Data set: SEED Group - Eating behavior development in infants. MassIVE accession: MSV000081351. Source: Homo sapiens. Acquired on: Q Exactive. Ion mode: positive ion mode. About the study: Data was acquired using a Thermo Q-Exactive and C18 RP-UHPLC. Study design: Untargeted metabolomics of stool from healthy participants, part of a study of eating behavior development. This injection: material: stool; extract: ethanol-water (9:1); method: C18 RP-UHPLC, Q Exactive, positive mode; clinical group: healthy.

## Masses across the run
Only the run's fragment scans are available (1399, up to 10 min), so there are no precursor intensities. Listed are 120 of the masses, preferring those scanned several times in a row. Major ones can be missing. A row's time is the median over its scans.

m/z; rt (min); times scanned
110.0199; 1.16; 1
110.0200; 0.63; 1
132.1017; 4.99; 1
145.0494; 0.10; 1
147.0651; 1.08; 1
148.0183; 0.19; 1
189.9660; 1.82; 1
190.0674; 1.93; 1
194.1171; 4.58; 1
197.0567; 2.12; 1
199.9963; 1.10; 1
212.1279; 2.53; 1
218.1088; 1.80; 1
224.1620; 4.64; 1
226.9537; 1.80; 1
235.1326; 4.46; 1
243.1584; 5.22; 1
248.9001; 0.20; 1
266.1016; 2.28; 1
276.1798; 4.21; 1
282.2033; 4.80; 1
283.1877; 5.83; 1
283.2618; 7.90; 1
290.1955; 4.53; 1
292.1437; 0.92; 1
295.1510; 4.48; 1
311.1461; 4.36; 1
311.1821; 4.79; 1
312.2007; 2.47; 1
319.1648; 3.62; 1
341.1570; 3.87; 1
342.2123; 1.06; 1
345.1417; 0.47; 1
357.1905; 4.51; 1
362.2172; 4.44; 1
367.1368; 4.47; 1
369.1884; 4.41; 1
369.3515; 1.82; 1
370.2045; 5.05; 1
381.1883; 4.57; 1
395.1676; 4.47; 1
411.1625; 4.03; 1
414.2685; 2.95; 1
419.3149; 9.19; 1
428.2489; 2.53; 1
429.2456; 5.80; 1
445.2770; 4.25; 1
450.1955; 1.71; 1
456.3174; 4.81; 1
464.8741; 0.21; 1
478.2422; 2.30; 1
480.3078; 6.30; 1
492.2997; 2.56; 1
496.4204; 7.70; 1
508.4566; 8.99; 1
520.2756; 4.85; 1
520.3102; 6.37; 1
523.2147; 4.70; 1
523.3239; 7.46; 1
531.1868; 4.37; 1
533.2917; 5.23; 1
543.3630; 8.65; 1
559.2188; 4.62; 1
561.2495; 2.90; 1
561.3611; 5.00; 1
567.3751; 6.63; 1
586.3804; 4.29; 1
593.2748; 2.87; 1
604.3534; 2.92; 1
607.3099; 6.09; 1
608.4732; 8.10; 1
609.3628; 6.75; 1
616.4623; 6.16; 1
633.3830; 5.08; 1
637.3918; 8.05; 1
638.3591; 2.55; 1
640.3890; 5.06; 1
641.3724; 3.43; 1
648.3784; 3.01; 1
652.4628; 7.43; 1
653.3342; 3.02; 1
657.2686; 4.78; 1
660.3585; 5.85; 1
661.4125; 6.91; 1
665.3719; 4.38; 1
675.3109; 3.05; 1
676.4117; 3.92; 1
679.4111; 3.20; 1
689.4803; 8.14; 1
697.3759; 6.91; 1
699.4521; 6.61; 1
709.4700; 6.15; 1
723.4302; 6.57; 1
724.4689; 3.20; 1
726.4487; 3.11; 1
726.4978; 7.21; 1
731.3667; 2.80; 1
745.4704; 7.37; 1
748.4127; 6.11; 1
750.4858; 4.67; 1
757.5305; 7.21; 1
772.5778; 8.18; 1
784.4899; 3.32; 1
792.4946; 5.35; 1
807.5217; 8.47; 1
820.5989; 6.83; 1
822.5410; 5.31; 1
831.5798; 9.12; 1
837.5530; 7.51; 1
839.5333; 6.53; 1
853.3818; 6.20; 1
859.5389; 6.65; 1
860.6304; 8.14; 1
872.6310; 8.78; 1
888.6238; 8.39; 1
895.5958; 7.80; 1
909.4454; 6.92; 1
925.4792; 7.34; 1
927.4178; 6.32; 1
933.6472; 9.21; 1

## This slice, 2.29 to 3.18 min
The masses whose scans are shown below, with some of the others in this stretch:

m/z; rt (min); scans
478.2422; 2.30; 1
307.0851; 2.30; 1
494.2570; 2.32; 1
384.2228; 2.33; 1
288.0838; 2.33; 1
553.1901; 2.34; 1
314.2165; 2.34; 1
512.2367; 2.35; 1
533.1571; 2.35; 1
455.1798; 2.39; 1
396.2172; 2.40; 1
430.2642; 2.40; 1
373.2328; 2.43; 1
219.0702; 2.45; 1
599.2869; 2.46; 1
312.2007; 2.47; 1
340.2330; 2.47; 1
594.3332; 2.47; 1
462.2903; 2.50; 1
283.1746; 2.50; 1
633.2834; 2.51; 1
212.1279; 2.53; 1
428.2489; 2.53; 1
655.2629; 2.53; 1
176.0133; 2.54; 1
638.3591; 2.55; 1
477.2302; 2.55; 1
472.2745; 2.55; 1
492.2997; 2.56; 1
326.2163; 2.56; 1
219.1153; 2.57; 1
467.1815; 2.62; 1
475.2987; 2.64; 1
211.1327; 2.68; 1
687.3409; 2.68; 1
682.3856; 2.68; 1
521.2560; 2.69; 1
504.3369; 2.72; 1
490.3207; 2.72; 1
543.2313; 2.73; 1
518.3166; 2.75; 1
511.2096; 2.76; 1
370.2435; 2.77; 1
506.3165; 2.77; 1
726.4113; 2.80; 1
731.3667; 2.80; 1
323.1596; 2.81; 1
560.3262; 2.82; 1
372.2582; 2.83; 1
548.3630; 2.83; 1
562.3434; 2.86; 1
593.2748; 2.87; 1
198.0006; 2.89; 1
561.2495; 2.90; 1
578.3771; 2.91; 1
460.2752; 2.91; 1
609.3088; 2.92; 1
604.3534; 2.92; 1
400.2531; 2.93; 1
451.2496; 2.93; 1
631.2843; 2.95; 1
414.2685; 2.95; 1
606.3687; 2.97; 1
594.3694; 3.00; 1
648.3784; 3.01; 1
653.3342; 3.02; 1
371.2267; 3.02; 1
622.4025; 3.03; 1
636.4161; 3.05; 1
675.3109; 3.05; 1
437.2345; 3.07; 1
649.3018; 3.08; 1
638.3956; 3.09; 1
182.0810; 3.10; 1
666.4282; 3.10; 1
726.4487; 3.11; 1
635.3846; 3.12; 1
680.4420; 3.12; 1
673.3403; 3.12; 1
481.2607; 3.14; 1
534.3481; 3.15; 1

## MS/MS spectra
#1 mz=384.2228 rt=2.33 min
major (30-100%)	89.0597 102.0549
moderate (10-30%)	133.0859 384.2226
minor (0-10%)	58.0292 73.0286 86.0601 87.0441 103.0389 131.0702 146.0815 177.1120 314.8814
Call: Ion C16H34NO9+, likely [M+H]+ of C16H33NO9; structure open. Confidence 0.99. Class: Carboxylic acids and derivatives.
Chance of each structure for C16H33NO9 [M+H]+:
  CNC(=O)OCCOCCOCCOCCOCCOCCOCCO, p=24%
  NC(=O)COCCOCCOCCOCCOCCOCCOCCO (in silico), p=12%
  other, p=64%
Fragment ions:
  384.2226 = precursor
  102.0549 = C4H8NO2+
  89.0597 = C4H9O2+
  87.0441 = C4H7O2+
  73.0286 = C3H5O2+

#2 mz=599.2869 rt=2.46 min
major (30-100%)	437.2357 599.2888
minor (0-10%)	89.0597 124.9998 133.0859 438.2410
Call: Ion C24H48NaO15+, likely [M+Na]+ of C24H48O15; structure open. Confidence 0.92. Class: Organooxygen compounds. This ion alone may not settle the call.
Fragment ions:
  599.2888 = precursor
  437.2357 = C18H38NaO10+
  89.0597 = C4H9O2+

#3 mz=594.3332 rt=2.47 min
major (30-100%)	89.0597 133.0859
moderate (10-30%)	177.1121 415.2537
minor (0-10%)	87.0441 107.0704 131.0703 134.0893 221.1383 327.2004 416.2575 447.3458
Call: Elutes with scan 2, and the two masses fit one molecule, C24H48O15, as [M+Na]+ there and [M+NH4]+ here. So this ion is probably C24H52NO15+.
Chance of each structure for C24H48O15 [M+NH4]+:
  OCCOCCOCCOCCOCCOCCOCCOCCOCCOC1OC(CO)C(O)C(O)C1O (in silico), p=21%
  other, p=79%
Fragment ions:
  415.2537 = C18H39O10+
  89.0597 = C4H9O2+
  87.0441 = C4H7O2+

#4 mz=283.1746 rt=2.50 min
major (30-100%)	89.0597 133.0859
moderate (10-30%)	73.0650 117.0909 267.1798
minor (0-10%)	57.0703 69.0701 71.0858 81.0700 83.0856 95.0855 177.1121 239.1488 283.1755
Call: C12H26O7, [M+H]+: Hexaethylene glycol or an isomer (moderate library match). OCCOCCOCCOCCOCCOCCO. Belongs to Organooxygen compounds.
Fragment ions:
  283.1755 = precursor
  239.1488 = C10H23O6+
  89.0597 = C4H9O2+

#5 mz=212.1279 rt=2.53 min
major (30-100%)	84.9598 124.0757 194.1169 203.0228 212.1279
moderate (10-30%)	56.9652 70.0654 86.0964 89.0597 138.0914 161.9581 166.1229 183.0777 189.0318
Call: The ion is C11H18NO3+. Confidence 1.00.
Fragment ions:
  212.1279 = precursor
  194.1169 = C11H16NO2+
  166.1229 = C10H16NO+
  138.0914 = C8H12NO+
  124.0757 = C7H10NO+
  86.0964 = C5H12N+
  70.0654 = C4H8N+

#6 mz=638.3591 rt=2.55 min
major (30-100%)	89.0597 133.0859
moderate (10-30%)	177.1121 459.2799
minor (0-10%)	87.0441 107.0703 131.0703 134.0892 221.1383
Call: Ion C26H56NO16+, likely [M+NH4]+ of C26H52O16; structure open. Confidence 0.97. Class: Organooxygen compounds.
Chance of each structure for C26H52O16 [M+NH4]+:
  OCCOCCOCCOCCOCCOCCOCCOCCOCCOCCOC1OC(CO)C(O)C(O)C1O (in silico), p=18%
  OCCOCCOCCOCCOCCOCCOCCOCCOCCOCCOCC1OC(O)C(O)C(O)C1O, p=4%
  other, p=78%
Fragment ions:
  459.2799 = C20H43O11+
  89.0597 = C4H9O2+
  87.0441 = C4H7O2+

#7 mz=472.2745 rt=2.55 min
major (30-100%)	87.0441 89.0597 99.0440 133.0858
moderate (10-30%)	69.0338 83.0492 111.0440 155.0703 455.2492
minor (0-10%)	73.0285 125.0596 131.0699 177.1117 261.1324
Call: Ion C20H42NO11+, likely [M+NH4]+ of C20H38O11; structure open. Confidence 0.96.
Chance of each structure for C20H38O11 [M+NH4]+:
  OCCOCCOCCOCCOC1COC2C(OCCOCCOCCO)COC12 (in silico), p=12%
  OCCOCCOCCOCCOC=COC=COCCOCCOCCOCCO (in silico), p=3%
  other, p=85%
Fragment ions:
  455.2492 = C20H39O11+
  155.0703 = C8H11O3+
  131.0699 = C6H11O3+
  125.0596 = C7H9O2+
  111.0440 = C6H7O2+
  99.0440 = C5H7O2+
  89.0597 = C4H9O2+
  87.0441 = C4H7O2+
  83.0492 = C5H7O+
  73.0285 = C3H5O2+
  69.0338 = C4H5O+

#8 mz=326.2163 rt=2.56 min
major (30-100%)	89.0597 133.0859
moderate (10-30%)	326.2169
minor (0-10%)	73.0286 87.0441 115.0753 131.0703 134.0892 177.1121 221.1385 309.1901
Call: Ion C14H32NO7+, likely [M+NH4]+ of C14H28O7; structure open. Confidence 0.93.
Chance of each structure:
  21-Crown-7, C1COCCOCCOCCOCCOCCOCCO1 as [M+NH4]+, p=45%
  C=COCCOCCOCCOCCOCCOCCO as [M+NH4]+, p=12%
  2-methyl-1,3,6,9,12,15,18-heptaoxacycloicosane, CC1OCCOCCOCCOCCOCCOCCO1 as [M+NH4]+, p=7%
  NCCOCCOCCOCCOCCOCCOCCO as [M+H]+, p=3%
  other, p=33%
Fragment ions:
  326.2169 = precursor
  115.0753 = C6H11O2+
  89.0597 = C4H9O2+
  87.0441 = C4H7O2+

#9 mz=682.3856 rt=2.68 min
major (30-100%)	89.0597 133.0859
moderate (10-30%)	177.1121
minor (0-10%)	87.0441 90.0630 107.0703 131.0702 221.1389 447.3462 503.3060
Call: Ion C28H60NO17+, likely [M+NH4]+ of C28H56O17; structure open. Confidence 0.94. Class: Organooxygen compounds.
Chance of each structure for C28H56O17 [M+NH4]+:
  OCCOCCOCCOCCOCCOCCOCCOCCOCCOCCOCCOC1OC(CO)C(O)C(O)C1O (in silico), p=16%
  other, p=84%
Fragment ions:
  503.3060 = C22H47O12+
  89.0597 = C4H9O2+
  87.0441 = C4H7O2+

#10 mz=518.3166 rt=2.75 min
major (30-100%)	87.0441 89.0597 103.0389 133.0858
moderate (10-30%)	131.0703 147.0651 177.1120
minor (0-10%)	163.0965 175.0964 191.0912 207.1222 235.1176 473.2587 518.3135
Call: Ion C22H48NO12+, likely [M+NH4]+ of C22H44O12; structure open. Confidence 0.94.
Chance of each structure for C22H44O12 [M+NH4]+:
  CCOC(=O)COCCOCCOCCOCCOCCOCCOCCOCCOCCO (in silico), p=20%
  COC(=O)CCOCCOCCOCCOCCOCCOCCOCCOCCOCCO, p=3%
  other, p=77%
Fragment ions:
  518.3135 = precursor
  473.2587 = C20H41O12+
  235.1176 = C10H19O6+
  207.1222 = C9H19O5+
  191.0912 = C8H15O5+
  175.0964 = C8H15O4+
  147.0651 = C6H11O4+
  131.0703 = C6H11O3+
  103.0389 = C4H7O3+
  89.0597 = C4H9O2+
  87.0441 = C4H7O2+

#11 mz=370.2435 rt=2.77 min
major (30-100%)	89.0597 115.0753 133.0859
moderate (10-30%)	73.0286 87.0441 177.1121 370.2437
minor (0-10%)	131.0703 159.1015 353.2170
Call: Ion C16H36NO8+, likely [M+NH4]+ of C16H32O8; structure open. Confidence 0.99.
Fragment ions:
  370.2437 = precursor
  159.1015 = C8H15O3+
  115.0753 = C6H11O2+
  89.0597 = C4H9O2+
  87.0441 = C4H7O2+
  73.0286 = C3H5O2+

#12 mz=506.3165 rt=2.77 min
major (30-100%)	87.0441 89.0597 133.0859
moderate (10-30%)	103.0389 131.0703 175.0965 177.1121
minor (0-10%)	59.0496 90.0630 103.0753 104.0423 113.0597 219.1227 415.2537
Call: Ion C21H48NO12+, likely [M+NH4]+ of C21H44O12; structure open. Confidence 0.96.
Fragment ions:
  415.2537 = C18H39O10+
  175.0965 = C8H15O4+
  131.0703 = C6H11O3+
  103.0753 = C5H11O2+
  103.0389 = C4H7O3+
  89.0597 = C4H9O2+
  87.0441 = C4H7O2+
  59.0496 = C3H7O+

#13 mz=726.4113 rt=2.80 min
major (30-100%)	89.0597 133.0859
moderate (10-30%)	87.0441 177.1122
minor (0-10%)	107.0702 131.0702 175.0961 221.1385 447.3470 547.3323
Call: Ion C30H64NO18+, likely [M+NH4]+ of C30H60O18; structure open. Confidence 0.91. Class: Organooxygen compounds.
Chance of each structure for C30H60O18 [M+NH4]+:
  OCCOCCOCCOCCOCCOCCOCCOCCOCCOCCOCCOCCOC1OC(CO)C(O)C(O)C1O (in silico), p=18%
  other, p=82%
Fragment ions:
  547.3323 = C24H51O13+
  89.0597 = C4H9O2+
  87.0441 = C4H7O2+

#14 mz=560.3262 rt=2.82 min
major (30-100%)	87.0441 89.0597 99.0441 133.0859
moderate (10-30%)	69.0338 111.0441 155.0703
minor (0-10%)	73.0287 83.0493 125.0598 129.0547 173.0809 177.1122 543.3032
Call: Ion C24H50NO13+, likely [M+NH4]+ of C24H46O13; structure open. Confidence 0.98.
Fragment ions:
  543.3032 = C24H47O13+
  173.0809 = C8H13O4+
  155.0703 = C8H11O3+
  129.0547 = C6H9O3+
  125.0598 = C7H9O2+
  111.0441 = C6H7O2+
  99.0441 = C5H7O2+
  89.0597 = C4H9O2+
  87.0441 = C4H7O2+
  83.0493 = C5H7O+
  73.0287 = C3H5O2+
  69.0338 = C4H5O+

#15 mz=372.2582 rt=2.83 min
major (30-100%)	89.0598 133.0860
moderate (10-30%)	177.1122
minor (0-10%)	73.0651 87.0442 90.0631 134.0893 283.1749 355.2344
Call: Ion C16H38NO8+, likely [M+NH4]+ of C16H34O8; structure open. Confidence 0.99.
Fragment ions:
  283.1749 = C12H27O7+
  89.0598 = C4H9O2+
  87.0442 = C4H7O2+

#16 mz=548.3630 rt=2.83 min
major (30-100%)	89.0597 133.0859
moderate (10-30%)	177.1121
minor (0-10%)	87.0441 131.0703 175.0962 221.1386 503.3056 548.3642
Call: Ion C24H54NO12+, likely [M+NH4]+ of C24H50O12; structure open. Confidence 0.95.
Chance of each structure for C24H50O12 [M+NH4]+:
  CCOCCOCCOCCOCCOCCOCCOCCOCCOCCOCCOCCO (in silico), p=13%
  other, p=87%
Fragment ions:
  548.3642 = precursor
  503.3056 = C22H47O12+
  89.0597 = C4H9O2+
  87.0441 = C4H7O2+

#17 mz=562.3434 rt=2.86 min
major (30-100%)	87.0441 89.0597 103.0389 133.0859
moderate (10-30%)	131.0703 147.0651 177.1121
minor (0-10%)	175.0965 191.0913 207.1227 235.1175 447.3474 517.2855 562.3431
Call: Ion C24H52NO13+, likely [M+NH4]+ of C24H48O13; structure open. Confidence 0.99. Class: Carboxylic acids and derivatives.
Chance of each structure for C24H48O13 [M+NH4]+:
  CCOC(=O)COCCOCCOCCOCCOCCOCCOCCOCCOCCOCCO (in silico), p=19%
  COC(=O)CCOCCOCCOCCOCCOCCOCCOCCOCCOCCOCCO, p=3%
  other, p=78%
Fragment ions:
  562.3431 = precursor
  517.2855 = C22H45O13+
  235.1175 = C10H19O6+
  191.0913 = C8H15O5+
  175.0965 = C8H15O4+
  147.0651 = C6H11O4+
  131.0703 = C6H11O3+
  103.0389 = C4H7O3+
  89.0597 = C4H9O2+
  87.0441 = C4H7O2+

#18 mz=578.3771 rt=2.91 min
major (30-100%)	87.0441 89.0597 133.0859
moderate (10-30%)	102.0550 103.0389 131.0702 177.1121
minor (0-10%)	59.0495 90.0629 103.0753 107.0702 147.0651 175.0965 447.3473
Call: Ion C25H56NO13+, likely [M+NH4]+ of C25H52O13; structure open. Confidence 0.94.
Chance of each structure for C25H52O13 [M+NH4]+:
  COCCOCCOCCOCCOCCOCCOCCOCCOCCOCCOCCOCCO, p=41%
  other, p=59%
Fragment ions:
  175.0965 = C8H15O4+
  131.0702 = C6H11O3+
  103.0753 = C5H11O2+
  103.0389 = C4H7O3+
  89.0597 = C4H9O2+
  87.0441 = C4H7O2+

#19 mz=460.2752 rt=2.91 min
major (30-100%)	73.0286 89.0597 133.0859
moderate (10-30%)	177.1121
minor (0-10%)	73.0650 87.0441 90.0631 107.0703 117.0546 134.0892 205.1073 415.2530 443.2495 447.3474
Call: Ion C19H42NO11+, likely [M+NH4]+ of C19H38O11; structure open. Confidence 0.96.
Chance of each structure for C19H38O11 [M+NH4]+:
  O=COCCOCCOCCOCCOCCOCCOCCOCCOCCO (in silico), p=21%
  other, p=79%
Fragment ions:
  415.2530 = C18H39O10+
  205.1073 = C9H17O5+
  89.0597 = C4H9O2+
  87.0441 = C4H7O2+
  73.0286 = C3H5O2+

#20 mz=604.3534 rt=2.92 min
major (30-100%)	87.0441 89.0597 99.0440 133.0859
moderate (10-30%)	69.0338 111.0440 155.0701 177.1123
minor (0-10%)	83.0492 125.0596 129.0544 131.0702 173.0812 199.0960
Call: Ion C26H54NO14+, likely [M+NH4]+ of C26H50O14; structure open. Confidence 0.96.
Fragment ions:
  199.0960 = C10H15O4+
  173.0812 = C8H13O4+
  155.0701 = C8H11O3+
  131.0702 = C6H11O3+
  129.0544 = C6H9O3+
  125.0596 = C7H9O2+
  111.0440 = C6H7O2+
  99.0440 = C5H7O2+
  89.0597 = C4H9O2+
  87.0441 = C4H7O2+
  83.0492 = C5H7O+
  69.0338 = C4H5O+

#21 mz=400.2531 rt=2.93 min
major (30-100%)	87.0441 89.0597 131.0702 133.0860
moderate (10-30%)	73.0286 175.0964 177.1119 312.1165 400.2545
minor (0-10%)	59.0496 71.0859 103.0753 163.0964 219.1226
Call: Ion C17H38NO9+, likely [M+NH4]+ of C17H34O9; structure open. Confidence 0.98.
Fragment ions:
  400.2545 = precursor
  175.0964 = C8H15O4+
  131.0702 = C6H11O3+
  103.0753 = C5H11O2+
  89.0597 = C4H9O2+
  87.0441 = C4H7O2+
  73.0286 = C3H5O2+
  59.0496 = C3H7O+

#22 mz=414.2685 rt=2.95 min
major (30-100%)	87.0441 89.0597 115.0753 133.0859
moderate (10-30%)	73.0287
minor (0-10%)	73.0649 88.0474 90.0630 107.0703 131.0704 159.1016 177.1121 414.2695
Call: Ion C18H40NO9+, likely [M+NH4]+ of C18H36O9; structure open. Confidence 0.96.
Chance of each structure for C18H36O9 [M+NH4]+:
  C=COCCOCCOCCOCCOCCOCCOCCOCCO, p=46%
  CCCC(=O)OCCOCCOCCOCCOCCOCCOCCO, p=5%
  1,4,7,10,13,16,19,22,25-nonaoxacycloheptacosane, C1COCCOCCOCCOCCOCCOCCOCCOCCO1, p=3%
  other, p=46%
Fragment ions:
  414.2695 = precursor
  115.0753 = C6H11O2+
  89.0597 = C4H9O2+
  87.0441 = C4H7O2+
  73.0287 = C3H5O2+

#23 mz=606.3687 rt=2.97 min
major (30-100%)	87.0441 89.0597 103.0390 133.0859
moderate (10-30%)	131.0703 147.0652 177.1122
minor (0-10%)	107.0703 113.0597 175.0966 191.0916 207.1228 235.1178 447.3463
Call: Ion C26H56NO14+, likely [M+NH4]+ of C26H52O14; structure open. Confidence 0.99.
Chance of each structure for C26H52O14 [M+NH4]+:
  CCOC(=O)COCCOCCOCCOCCOCCOCCOCCOCCOCCOCCOCCO (in silico), p=11%
  COC(=O)CCOCCOCCOCCOCCOCCOCCOCCOCCOCCOCCOCCO, p=6%
  other, p=83%
Fragment ions:
  235.1178 = C10H19O6+
  191.0916 = C8H15O5+
  175.0966 = C8H15O4+
  147.0652 = C6H11O4+
  131.0703 = C6H11O3+
  103.0390 = C4H7O3+
  89.0597 = C4H9O2+
  87.0441 = C4H7O2+

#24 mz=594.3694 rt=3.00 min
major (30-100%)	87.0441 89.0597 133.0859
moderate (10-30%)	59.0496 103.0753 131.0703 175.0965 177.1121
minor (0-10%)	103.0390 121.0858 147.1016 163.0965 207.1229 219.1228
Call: Ion C25H56NO14+, likely [M+NH4]+ of C25H52O14; structure open. Confidence 0.81.
Fragment ions:
  219.1228 = C10H19O5+
  175.0965 = C8H15O4+
  163.0965 = C7H15O4+
  131.0703 = C6H11O3+
  121.0858 = C5H13O3+
  103.0753 = C5H11O2+
  103.0390 = C4H7O3+
  89.0597 = C4H9O2+
  87.0441 = C4H7O2+
  59.0496 = C3H7O+

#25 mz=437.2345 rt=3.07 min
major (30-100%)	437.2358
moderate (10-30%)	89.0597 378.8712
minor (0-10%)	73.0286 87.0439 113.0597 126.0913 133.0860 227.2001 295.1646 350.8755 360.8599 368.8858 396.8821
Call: The ion is C18H38NaO10+. This ion alone may not settle the call.

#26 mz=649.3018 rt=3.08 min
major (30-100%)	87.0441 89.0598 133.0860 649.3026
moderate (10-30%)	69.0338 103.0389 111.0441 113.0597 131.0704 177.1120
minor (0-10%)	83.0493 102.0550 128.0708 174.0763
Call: Fragments with one fitting formula: 131.0704 C6H11O3+, 128.0708 C6H10NO2+, 113.0597 C6H9O2+, 111.0441 C6H7O2+, 103.0389 C4H7O3+, 102.0550 C4H8NO2+, 89.0598 C4H9O2+, 87.0441 C4H7O2+, 83.0493 C5H7O+, 69.0338 C4H5O+. Possible markers: 89.0598 (polyethylene glycol unit). Candidate ion formulas, none certain: C25H49N2O17+, score 0.27. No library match.

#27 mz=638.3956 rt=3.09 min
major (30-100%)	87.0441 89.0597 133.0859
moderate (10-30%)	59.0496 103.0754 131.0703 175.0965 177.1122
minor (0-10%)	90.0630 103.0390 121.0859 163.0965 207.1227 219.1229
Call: Ion C27H60NO15+, likely [M+NH4]+ of C27H56O15; structure open. Confidence 0.72.
Fragment ions:
  175.0965 = C8H15O4+
  131.0703 = C6H11O3+
  121.0859 = C5H13O3+
  103.0754 = C5H11O2+
  103.0390 = C4H7O3+
  89.0597 = C4H9O2+
  87.0441 = C4H7O2+
  59.0496 = C3H7O+

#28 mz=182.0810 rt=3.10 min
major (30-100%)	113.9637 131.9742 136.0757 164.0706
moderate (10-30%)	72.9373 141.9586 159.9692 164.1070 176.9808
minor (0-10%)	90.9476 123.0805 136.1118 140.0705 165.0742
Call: Best ion formula, uncertain: C9H12NO3+. Much of the strong signal is not assigned to this ion.

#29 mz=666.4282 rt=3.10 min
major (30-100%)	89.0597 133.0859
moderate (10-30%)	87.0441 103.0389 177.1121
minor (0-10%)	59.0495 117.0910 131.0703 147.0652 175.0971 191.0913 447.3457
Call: Ion C29H64NO15+, likely [M+NH4]+ of C29H60O15; structure open. Confidence 0.82. Class: Organooxygen compounds.
Chance of each structure for C29H60O15 [M+NH4]+:
  COCCOCCOCCOCCOCCOCCOCCOCCOCCOCCOCCOCCOCCOCCO, p=16%
  OCCOCCOCCOCCOCCOCCOCCCOCCOCCOCCOCCOCCOCCOCCO (in silico), p=6%
  other, p=78%
Fragment ions:
  131.0703 = C6H11O3+
  103.0389 = C4H7O3+
  89.0597 = C4H9O2+
  87.0441 = C4H7O2+

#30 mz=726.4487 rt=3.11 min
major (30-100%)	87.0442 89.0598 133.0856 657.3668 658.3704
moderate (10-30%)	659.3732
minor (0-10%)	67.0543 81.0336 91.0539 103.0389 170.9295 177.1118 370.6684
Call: Best ion formula, uncertain: C31H68NO17+. A better scan would help confirm this. Much of the strong signal is not assigned to this ion.

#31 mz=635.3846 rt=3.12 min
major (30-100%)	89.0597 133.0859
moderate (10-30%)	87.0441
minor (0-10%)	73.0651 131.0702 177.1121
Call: Likely HO-PEG14-OH, OCCOCCOCCOCCOCCOCCOCCOCCOCCOCCOCCOCCOCCOCCO (C28H58O15, [M+H]+). Confidence 0.83. Class: Organooxygen compounds.
Chance of each structure for C28H58O15 [M+H]+:
  HO-PEG14-OH, OCCOCCOCCOCCOCCOCCOCCOCCOCCOCCOCCOCCOCCOCCO, p=83%
  other, p=17%
Fragment ions:
  131.0702 = C6H11O3+
  89.0597 = C4H9O2+ (*CCOCCO)
  87.0441 = C4H7O2+

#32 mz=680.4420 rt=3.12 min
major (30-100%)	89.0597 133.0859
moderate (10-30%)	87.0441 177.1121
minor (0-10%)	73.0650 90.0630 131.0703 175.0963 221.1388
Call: Ion C30H66NO15+, likely [M+NH4]+ of C30H62O15; structure open. Confidence 0.87.
Chance of each structure for C30H62O15 [M+NH4]+:
  CCOCCOCCOCCOCCOCCOCCOCCOCCOCCOCCOCCOCCOCCOCCO, p=43%
  OCCOCCOCCOCCOCCOCCOCCCCOCCOCCOCCOCCOCCOCCOCCO, p=17%
  other, p=40%
Fragment ions:
  131.0703 = C6H11O3+
  89.0597 = C4H9O2+
  87.0441 = C4H7O2+

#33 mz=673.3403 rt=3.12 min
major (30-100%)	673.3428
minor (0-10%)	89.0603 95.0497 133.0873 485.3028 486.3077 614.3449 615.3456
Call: Appears at about the same time as scan 31, and the two masses fit one molecule, C28H58O15, as [M+H]+ there and [M+K]+ here. So this ion is probably C28H58KO15+.

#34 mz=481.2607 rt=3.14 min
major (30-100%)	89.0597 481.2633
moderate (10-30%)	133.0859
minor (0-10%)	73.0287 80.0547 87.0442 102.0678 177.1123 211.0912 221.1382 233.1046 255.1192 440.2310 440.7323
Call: [M+Na]+ of C20H42O11; best candidate, uncertain: decaethylene glycol, OCCOCCOCCOCCOCCOCCOCCOCCOCCOCCO. Confidence 0.62.
Chance of each structure for C20H42O11 [M+Na]+:
  decaethylene glycol, OCCOCCOCCOCCOCCOCCOCCOCCOCCOCCO, p=62%
  other, p=38%
Fragment ions:
  481.2633 = precursor
  221.1382 = C10H21O5+
  89.0597 = C4H9O2+
  87.0442 = C4H7O2+
  73.0287 = C3H5O2+

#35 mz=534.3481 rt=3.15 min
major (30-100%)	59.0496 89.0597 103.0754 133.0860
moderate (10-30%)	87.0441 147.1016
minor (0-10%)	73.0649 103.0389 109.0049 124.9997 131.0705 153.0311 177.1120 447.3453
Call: Likely COCCOCCOCCOCCOCCOCCOCCOCCOCCOCCOCCO (C23H48O12, [M+NH4]+). Confidence 0.72.
Chance of each structure for C23H48O12 [M+NH4]+:
  COCCOCCOCCOCCOCCOCCOCCOCCOCCOCCOCCO, p=72%
  other, p=28%
Fragment ions:
  147.1016 = C7H15O3+ (*CCOCCOCCOC)
  103.0754 = C5H11O2+ (*CCOCCOC)
  103.0389 = C4H7O3+
  89.0597 = C4H9O2+
  87.0441 = C4H7O2+
  59.0496 = C3H7O+

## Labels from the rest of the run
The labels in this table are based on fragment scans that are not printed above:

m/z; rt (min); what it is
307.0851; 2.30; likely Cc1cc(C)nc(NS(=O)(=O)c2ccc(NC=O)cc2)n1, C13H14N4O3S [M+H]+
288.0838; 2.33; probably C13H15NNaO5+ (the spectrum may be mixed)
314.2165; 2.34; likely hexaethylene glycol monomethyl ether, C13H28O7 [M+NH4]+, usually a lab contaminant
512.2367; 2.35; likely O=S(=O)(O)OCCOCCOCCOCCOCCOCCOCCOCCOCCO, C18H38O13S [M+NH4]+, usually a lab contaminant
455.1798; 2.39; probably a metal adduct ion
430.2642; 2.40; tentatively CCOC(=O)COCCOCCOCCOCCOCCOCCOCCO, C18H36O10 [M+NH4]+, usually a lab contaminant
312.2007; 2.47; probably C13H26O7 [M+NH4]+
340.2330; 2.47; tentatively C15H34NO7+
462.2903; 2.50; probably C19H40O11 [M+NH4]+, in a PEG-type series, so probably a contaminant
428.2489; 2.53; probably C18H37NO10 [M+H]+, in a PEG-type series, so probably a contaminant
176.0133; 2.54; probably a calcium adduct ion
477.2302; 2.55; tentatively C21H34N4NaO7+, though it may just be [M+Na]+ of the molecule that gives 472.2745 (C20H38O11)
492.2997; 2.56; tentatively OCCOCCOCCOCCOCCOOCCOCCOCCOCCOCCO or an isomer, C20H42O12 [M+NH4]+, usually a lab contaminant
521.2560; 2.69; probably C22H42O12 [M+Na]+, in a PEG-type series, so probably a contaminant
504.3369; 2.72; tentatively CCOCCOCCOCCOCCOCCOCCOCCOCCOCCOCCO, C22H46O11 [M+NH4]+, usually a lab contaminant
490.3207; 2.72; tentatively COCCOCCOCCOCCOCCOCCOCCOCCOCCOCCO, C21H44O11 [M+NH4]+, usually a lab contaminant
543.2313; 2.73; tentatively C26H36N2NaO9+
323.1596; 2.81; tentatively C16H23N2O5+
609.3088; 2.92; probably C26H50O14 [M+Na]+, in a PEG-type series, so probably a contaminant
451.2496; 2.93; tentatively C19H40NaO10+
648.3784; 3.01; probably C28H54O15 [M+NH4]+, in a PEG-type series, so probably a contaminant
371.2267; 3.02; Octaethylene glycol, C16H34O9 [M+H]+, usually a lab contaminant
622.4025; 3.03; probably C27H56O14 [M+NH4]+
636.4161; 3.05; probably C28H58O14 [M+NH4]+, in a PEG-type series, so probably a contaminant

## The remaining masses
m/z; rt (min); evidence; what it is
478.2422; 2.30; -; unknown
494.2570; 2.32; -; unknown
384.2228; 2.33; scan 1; probably C16H33NO9 [M+H]+, in a PEG-type series, so probably a contaminant
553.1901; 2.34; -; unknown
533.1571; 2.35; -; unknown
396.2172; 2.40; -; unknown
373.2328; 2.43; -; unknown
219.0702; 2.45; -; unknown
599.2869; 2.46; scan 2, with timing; probably [M+Na]+ of the molecule that gives 594.3332 (C24H48O15), in a PEG-type series, so probably a contaminant
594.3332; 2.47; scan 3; probably C24H48O15 [M+NH4]+, in a PEG-type series, so probably a contaminant
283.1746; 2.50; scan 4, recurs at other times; tentatively Hexaethylene glycol or an isomer, C12H26O7 [M+H]+, usually a lab contaminant (perhaps background, or a peak's tail)
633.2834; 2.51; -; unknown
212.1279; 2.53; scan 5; C11H18NO3+
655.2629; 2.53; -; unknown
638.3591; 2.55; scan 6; probably C26H52O16 [M+NH4]+, in a PEG-type series, so probably a contaminant
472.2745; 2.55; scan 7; probably C20H38O11 [M+NH4]+, in a PEG-type series, so probably a contaminant
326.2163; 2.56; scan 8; probably C14H28O7 [M+NH4]+
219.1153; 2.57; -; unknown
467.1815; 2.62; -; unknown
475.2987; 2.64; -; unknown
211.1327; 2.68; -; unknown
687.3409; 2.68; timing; probably [M+Na]+ of the molecule that gives 682.3856 (C28H56O17), in a PEG-type series, so probably a contaminant
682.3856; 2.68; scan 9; probably C28H56O17 [M+NH4]+, in a PEG-type series, so probably a contaminant
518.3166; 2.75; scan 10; probably C22H44O12 [M+NH4]+
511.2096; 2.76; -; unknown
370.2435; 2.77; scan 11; probably C16H32O8 [M+NH4]+
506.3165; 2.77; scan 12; probably C21H44O12 [M+NH4]+, in a PEG-type series, so probably a contaminant
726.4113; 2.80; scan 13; probably C30H60O18 [M+NH4]+, in a PEG-type series, so probably a contaminant
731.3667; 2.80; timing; probably [M+Na]+ of the molecule that gives 726.4113 (C30H60O18), in a PEG-type series, so probably a contaminant
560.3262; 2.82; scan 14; probably C24H46O13 [M+NH4]+, in a PEG-type series, so probably a contaminant
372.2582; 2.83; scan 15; probably C16H34O8 [M+NH4]+
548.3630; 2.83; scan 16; probably C24H50O12 [M+NH4]+, in a PEG-type series, so probably a contaminant
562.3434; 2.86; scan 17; probably C24H48O13 [M+NH4]+
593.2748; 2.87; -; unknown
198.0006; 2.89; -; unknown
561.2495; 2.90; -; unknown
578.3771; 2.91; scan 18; probably C25H52O13 [M+NH4]+
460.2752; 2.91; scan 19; probably C19H38O11 [M+NH4]+
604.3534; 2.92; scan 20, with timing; probably [M+NH4]+ of the molecule that gives 609.3088 (C26H50O14), in a PEG-type series, so probably a contaminant
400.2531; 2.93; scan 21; probably C17H34O9 [M+NH4]+
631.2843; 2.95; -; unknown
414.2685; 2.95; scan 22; probably C18H36O9 [M+NH4]+
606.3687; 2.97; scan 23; probably C26H52O14 [M+NH4]+
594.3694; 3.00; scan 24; probably C25H52O14 [M+NH4]+, in a PEG-type series, so probably a contaminant
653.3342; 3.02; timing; probably [M+Na]+ of the molecule that gives 648.3784 (C28H54O15), in a PEG-type series, so probably a contaminant
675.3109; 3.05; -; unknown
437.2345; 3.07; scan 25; probably C18H38NaO10+
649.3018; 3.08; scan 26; unknown
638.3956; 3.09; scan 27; probably C27H56O15 [M+NH4]+, in a PEG-type series, so probably a contaminant
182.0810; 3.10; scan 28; tentatively C9H12NO3+ (the spectrum may be mixed)
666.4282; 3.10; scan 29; probably C29H60O15 [M+NH4]+
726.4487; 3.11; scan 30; tentatively C31H68NO17+ (the spectrum may be mixed)
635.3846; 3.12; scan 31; likely HO-PEG14-OH, C28H58O15 [M+H]+, usually a lab contaminant
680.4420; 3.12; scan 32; probably C30H62O15 [M+NH4]+, in a PEG-type series, so probably a contaminant
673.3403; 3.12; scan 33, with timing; probably [M+K]+ of the molecule that gives 635.3846 (likely HO-PEG14-OH), usually a lab contaminant
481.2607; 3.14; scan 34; tentatively decaethylene glycol, C20H42O11 [M+Na]+, usually a lab contaminant
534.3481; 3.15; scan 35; likely COCCOCCOCCOCCOCCOCCOCCOCCOCCOCCOCCO, C23H48O12 [M+NH4]+, usually a lab contaminant

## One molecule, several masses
- At 2.47 min, 2 masses probably come from one molecule, C24H48O15, in a PEG-type series, so probably a contaminant: 594.3332 [M+NH4]+ and 599.2869 [M+Na]+.
- At 2.68 min, 2 masses probably come from one molecule, C28H56O17, in a PEG-type series, so probably a contaminant: 682.3856 [M+NH4]+ and 687.3409 [M+Na]+.
- At 2.80 min, 2 masses probably come from one molecule, C30H60O18, in a PEG-type series, so probably a contaminant: 726.4113 [M+NH4]+ and 731.3667 [M+Na]+.
- At 2.92 min, 2 masses probably come from one molecule, C26H50O14, in a PEG-type series, so probably a contaminant: 609.3088 [M+Na]+ and 604.3534 [M+NH4]+.
- At 3.01 min, 2 masses probably come from one molecule, C28H54O15, in a PEG-type series, so probably a contaminant: 648.3784 [M+NH4]+ and 653.3342 [M+Na]+.
- At 3.12 min, 2 masses probably come from one molecule, likely HO-PEG14-OH (C28H58O15), usually a lab contaminant: 635.3846 [M+H]+ and 673.3403 [M+K]+.